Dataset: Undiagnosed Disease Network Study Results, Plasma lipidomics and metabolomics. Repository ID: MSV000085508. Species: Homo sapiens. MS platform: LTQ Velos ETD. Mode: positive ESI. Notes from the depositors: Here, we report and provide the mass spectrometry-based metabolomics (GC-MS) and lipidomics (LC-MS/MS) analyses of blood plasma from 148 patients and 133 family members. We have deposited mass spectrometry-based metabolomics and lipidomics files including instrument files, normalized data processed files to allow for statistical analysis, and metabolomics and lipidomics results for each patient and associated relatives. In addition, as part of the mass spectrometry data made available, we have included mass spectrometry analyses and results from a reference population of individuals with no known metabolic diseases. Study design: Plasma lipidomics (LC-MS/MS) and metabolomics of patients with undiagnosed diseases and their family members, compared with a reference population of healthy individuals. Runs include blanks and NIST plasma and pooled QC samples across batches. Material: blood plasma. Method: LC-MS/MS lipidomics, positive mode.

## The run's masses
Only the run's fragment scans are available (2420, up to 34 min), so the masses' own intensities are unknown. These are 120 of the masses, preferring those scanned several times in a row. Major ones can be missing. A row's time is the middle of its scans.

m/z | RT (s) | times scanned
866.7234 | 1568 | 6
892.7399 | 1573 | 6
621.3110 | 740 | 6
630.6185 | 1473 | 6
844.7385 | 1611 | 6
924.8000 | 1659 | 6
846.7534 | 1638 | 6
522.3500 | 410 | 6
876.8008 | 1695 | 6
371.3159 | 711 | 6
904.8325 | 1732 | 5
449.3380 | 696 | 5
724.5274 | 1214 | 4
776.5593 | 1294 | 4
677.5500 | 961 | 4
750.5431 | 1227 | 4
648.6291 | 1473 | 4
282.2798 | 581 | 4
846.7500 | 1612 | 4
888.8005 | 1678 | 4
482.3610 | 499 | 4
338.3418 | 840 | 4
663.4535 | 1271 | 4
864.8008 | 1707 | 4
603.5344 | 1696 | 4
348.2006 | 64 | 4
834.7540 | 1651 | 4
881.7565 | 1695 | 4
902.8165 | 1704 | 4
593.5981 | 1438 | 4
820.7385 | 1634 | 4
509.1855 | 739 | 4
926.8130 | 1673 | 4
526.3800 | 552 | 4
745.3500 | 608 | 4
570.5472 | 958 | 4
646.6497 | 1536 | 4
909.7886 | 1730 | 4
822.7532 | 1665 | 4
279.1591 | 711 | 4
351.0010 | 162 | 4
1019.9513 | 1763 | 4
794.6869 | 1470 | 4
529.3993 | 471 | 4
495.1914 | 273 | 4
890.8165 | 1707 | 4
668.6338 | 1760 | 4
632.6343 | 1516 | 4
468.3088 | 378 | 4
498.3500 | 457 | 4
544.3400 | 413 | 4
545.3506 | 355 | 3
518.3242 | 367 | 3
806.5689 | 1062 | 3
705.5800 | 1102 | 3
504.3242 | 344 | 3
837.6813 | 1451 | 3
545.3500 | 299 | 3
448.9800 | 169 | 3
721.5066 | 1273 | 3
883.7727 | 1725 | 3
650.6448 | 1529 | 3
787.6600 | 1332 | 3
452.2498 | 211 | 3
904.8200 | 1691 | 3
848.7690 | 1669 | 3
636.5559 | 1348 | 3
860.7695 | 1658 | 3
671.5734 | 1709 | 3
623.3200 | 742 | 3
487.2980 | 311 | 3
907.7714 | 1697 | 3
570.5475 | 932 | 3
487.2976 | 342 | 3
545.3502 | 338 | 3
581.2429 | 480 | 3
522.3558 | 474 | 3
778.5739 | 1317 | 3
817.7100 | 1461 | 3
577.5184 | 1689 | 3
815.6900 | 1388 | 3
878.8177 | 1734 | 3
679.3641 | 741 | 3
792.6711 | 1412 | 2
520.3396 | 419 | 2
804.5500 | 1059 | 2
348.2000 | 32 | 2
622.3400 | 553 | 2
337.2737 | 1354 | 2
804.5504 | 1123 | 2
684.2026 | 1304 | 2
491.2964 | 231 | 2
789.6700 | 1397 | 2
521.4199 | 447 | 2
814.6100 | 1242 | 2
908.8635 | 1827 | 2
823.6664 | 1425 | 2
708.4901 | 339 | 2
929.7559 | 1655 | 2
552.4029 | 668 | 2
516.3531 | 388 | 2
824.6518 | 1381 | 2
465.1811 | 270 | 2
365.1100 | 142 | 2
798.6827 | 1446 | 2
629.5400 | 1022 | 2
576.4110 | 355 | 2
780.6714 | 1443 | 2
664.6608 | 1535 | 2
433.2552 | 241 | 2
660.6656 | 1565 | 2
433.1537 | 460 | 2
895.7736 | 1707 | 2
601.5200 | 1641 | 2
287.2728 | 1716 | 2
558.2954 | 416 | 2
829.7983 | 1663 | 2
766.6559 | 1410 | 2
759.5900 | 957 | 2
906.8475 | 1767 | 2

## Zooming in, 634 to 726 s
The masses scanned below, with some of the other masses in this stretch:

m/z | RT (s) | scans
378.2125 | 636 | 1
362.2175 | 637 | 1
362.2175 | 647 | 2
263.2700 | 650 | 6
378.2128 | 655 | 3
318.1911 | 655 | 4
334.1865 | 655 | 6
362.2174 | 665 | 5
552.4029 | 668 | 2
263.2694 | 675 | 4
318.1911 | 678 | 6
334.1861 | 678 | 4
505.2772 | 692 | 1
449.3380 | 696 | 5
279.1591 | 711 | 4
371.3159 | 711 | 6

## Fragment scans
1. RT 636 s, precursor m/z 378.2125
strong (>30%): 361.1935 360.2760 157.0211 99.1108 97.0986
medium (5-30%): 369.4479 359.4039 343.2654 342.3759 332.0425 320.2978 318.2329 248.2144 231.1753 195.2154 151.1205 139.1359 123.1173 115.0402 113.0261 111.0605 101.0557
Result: By mass alone: 123.1173 C9H15+. No formula scored well. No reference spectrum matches.

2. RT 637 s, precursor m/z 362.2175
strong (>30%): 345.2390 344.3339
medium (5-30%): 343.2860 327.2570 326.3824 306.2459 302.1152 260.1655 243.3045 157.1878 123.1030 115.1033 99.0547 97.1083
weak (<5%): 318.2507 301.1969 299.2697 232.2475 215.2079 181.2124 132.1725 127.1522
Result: The ion is C17H32NO7+. This scan alone may not settle the call.

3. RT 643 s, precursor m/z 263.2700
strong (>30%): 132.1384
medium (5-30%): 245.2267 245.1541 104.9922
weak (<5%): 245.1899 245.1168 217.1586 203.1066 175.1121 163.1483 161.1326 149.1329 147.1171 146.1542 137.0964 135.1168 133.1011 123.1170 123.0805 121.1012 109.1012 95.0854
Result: Tentative composition C14H35N2O2+. Estimated probability 0.74.
Peaks:
m/z 132.1384 C7H18NO+ (loss of C7H17NO)
m/z 109.1012 C8H13+

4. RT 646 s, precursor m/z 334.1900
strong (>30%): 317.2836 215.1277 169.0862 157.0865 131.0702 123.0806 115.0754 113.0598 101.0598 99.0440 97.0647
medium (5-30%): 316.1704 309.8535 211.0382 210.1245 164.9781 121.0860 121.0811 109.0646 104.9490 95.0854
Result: By mass alone: 157.0865 C8H13O3+, 123.0806 C8H11O+, 121.0860 C5H13O3+, 113.0598 C6H9O2+, 101.0598 C5H9O2+, 95.0854 C7H11+. No formula scored well. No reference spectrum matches.

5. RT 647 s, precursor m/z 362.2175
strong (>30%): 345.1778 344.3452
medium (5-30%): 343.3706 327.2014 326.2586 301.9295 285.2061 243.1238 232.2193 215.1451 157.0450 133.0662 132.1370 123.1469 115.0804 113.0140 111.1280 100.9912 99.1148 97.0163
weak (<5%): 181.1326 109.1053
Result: The ion is C17H32NO7+. This scan alone may not settle the call.

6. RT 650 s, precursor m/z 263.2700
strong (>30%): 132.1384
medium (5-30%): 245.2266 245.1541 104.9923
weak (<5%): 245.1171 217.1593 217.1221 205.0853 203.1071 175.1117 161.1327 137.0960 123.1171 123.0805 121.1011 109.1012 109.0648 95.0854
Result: Tentative composition C14H35N2O2+. Estimated probability 0.74.
Peaks:
m/z 132.1384 C7H18NO+ (loss of C7H17NO)

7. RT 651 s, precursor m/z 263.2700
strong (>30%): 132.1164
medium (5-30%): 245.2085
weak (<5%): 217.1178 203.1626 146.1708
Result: Tentative composition C14H35N2O2+. This scan alone may not settle the call. Much of the strong signal is not assigned to this ion.

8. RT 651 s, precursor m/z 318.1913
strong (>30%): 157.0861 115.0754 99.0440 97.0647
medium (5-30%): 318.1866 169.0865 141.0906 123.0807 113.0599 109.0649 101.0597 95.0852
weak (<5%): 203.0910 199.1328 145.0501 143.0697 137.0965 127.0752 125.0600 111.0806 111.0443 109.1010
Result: C15H28NO6+; most likely C15H24O6 as [M+NH4]+. No structure assigned. Estimated probability 0.87.
Peaks:
m/z 203.0910 C9H15O5+ (loss of C6H13NO)
m/z 169.0865 C9H13O3+ (loss of C6H15NO3)
m/z 157.0861 C8H13O3+ (loss of C7H15NO3)
m/z 145.0501 C6H9O4+ (loss of C9H19NO2)
m/z 141.0906 C8H13O2+ (loss of C7H15NO4)
m/z 137.0965 C9H13O+ (loss of C6H15NO5)
m/z 125.0600 C7H9O2+ (loss of C8H19NO4)
m/z 123.0807 C8H11O+ (loss of C7H17NO5)
m/z 115.0754 C6H11O2+
m/z 113.0599 C6H9O2+
m/z 111.0443 C6H7O2+
m/z 109.0649 C7H9O+
m/z 101.0597 C5H9O2+
m/z 99.0440 C5H7O2+
m/z 97.0647 C6H9O+
m/z 95.0852 C7H11+
Candidates for C15H24O6 [M+NH4]+, with the chance of each:
CC=COC1C(C2COC(C)(C)O2)OC2OC(C)(C)OC21 0.11
other 0.89

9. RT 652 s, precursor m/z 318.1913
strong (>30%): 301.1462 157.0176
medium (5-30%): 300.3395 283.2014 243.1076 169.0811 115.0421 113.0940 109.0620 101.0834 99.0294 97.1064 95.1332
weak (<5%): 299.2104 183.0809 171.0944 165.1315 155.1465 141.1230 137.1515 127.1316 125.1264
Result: The ion is C15H28NO6+. This scan alone may not settle the call. Much of the strong signal is not assigned to this ion.

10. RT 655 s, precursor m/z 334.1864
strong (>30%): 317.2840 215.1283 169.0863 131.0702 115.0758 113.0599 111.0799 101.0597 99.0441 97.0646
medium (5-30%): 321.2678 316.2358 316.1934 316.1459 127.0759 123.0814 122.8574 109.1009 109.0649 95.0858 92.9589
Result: Tentative composition C15H28NO7+. This spectrum alone may not be enough to confirm it. Estimated probability 0.81.
Peaks:
m/z 215.1283 C11H19O4+ (loss of C4H9NO3)
m/z 169.0863 C9H13O3+ (loss of C6H15NO4)
m/z 131.0702 C6H11O3+
m/z 127.0759 C7H11O2+
m/z 123.0814 C8H11O+
m/z 115.0758 C6H11O2+
m/z 113.0599 C6H9O2+
m/z 111.0799 C7H11O+
m/z 109.1009 C8H13+
m/z 109.0649 C7H9O+
m/z 101.0597 C5H9O2+
m/z 99.0441 C5H7O2+
m/z 97.0646 C6H9O+
m/z 95.0858 C7H11+

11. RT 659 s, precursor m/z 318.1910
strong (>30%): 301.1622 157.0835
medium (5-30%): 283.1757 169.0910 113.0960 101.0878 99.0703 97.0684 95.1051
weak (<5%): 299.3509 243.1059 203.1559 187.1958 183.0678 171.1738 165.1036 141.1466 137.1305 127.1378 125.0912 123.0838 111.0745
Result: Tentative composition C15H28NO6+. This scan alone may not settle the call.

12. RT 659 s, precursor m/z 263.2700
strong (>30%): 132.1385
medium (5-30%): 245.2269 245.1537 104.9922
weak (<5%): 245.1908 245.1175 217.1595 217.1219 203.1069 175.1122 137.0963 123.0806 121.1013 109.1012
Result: Tentative composition C14H35N2O2+. Estimated probability 0.74.
Peaks:
m/z 132.1385 C7H18NO+ (loss of C7H17NO)

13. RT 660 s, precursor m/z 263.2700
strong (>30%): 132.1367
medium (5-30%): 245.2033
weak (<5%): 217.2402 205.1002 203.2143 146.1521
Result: Tentative composition C14H35N2O2+. This scan alone may not settle the call. Much of the strong signal is not assigned to this ion.

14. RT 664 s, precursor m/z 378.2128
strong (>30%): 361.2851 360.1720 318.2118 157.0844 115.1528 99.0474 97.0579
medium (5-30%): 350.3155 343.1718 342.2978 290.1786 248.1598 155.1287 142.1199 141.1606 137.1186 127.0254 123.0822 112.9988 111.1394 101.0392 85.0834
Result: By mass alone: 155.1287 C7H15N4+, 101.0392 C8H5+. No formula scored well. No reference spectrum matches.

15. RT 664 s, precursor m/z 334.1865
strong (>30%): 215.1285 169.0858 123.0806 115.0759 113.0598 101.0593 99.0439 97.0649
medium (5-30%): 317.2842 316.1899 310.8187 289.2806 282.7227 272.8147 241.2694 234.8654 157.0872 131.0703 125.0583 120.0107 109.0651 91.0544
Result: Tentative composition C15H28NO7+. This spectrum alone may not be enough to confirm it. Estimated probability 0.79.
Peaks:
m/z 215.1285 C11H19O4+ (loss of C4H9NO3)
m/z 169.0858 C9H13O3+ (loss of C6H15NO4)
m/z 131.0703 C6H11O3+
m/z 123.0806 C8H11O+
m/z 115.0759 C6H11O2+
m/z 113.0598 C6H9O2+
m/z 109.0651 C7H9O+
m/z 101.0593 C5H9O2+
m/z 99.0439 C5H7O2+
m/z 97.0649 C6H9O+
m/z 91.0544 C7H7+

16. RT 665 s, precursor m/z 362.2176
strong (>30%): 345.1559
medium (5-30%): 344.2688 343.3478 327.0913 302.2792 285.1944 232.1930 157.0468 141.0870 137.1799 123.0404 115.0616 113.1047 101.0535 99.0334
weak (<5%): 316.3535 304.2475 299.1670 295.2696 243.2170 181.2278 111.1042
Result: The ion is C17H32NO7+. This scan alone may not settle the call.

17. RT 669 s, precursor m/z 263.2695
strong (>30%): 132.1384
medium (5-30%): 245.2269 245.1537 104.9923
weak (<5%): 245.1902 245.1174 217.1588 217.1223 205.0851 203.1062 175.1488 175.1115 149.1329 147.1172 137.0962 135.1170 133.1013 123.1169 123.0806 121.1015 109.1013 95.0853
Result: Tentative composition C14H35N2O2+. Estimated probability 0.74.
Peaks:
m/z 132.1384 C7H18NO+ (loss of C7H17NO)
m/z 109.1013 C8H13+

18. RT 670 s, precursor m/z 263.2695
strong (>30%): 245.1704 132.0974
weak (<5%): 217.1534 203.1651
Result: Tentative composition C14H35N2O2+. This scan alone may not settle the call. Much of the strong signal is not assigned to this ion.

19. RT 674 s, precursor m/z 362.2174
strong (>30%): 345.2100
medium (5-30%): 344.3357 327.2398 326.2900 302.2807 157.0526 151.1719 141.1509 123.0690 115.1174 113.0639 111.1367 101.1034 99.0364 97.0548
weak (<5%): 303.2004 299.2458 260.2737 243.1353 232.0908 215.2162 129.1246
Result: The ion is C17H32NO7+. This scan alone may not settle the call.

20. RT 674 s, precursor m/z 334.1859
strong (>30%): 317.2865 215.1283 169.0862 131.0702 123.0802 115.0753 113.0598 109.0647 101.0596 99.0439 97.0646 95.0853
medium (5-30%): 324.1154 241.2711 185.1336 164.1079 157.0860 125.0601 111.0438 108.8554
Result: Tentative composition C15H28NO7+. This spectrum alone may not be enough to confirm it. Estimated probability 0.82.
Peaks:
m/z 215.1283 C11H19O4+ (loss of C4H9NO3)
m/z 185.1336 C14H17+
m/z 169.0862 C9H13O3+ (loss of C6H15NO4)
m/z 164.1079 C10H14NO+
m/z 157.0860 C8H13O3+ (loss of C7H15NO4)
m/z 131.0702 C6H11O3+
m/z 125.0601 C7H9O2+
m/z 123.0802 C8H11O+
m/z 115.0753 C6H11O2+
m/z 113.0598 C6H9O2+
m/z 111.0438 C6H7O2+
m/z 109.0647 C7H9O+
m/z 101.0596 C5H9O2+
m/z 99.0439 C5H7O2+
m/z 97.0646 C6H9O+
m/z 95.0853 C7H11+

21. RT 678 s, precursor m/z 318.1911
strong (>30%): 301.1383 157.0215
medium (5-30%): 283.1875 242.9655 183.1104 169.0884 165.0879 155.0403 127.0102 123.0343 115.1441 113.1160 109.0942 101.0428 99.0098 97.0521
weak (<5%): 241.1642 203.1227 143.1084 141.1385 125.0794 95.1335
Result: The ion is C15H28NO6+. This scan alone may not settle the call. Much of the strong signal is not assigned to this ion.

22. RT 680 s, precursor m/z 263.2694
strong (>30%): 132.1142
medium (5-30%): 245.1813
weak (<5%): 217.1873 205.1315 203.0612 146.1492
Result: Tentative composition C14H35N2O2+. This scan alone may not settle the call. Estimated probability 0.73.

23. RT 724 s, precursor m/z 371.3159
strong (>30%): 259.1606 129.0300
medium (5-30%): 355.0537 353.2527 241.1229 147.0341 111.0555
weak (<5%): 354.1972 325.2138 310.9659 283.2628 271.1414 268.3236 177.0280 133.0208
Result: The ion is C22H43O4+. This scan alone may not settle the call. Much of the strong signal is not assigned to this ion.

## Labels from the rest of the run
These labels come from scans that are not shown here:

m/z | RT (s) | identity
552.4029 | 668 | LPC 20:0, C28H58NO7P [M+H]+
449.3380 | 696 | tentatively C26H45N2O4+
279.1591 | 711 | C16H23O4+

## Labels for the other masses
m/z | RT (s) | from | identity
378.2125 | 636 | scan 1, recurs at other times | unlabelled (perhaps background, or a peak's tail)
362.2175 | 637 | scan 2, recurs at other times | probably C17H32NO7+ (perhaps background, or a peak's tail)
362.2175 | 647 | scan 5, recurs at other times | probably C17H32NO7+ (perhaps background, or a peak's tail)
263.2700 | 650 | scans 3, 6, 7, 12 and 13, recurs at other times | tentatively C14H35N2O2+ (perhaps background, or a peak's tail)
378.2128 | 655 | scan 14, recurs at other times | unlabelled (perhaps background, or a peak's tail)
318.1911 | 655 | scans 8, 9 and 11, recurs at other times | probably C15H24O6 [M+NH4]+ (perhaps background, or a peak's tail)
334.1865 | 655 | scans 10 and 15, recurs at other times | tentatively C15H28NO7+ (perhaps background, or a peak's tail)
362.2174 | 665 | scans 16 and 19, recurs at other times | probably C17H32NO7+ (perhaps background, or a peak's tail)
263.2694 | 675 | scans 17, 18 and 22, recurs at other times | tentatively C14H35N2O2+ (perhaps background, or a peak's tail)
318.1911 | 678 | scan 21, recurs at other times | probably C15H28NO6+ (the spectrum may be mixed) (perhaps background, or a peak's tail)
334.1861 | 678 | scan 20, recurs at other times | tentatively C15H28NO7+ (perhaps background, or a peak's tail)
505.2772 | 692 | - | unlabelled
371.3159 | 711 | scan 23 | probably C22H43O4+ (the spectrum may be mixed)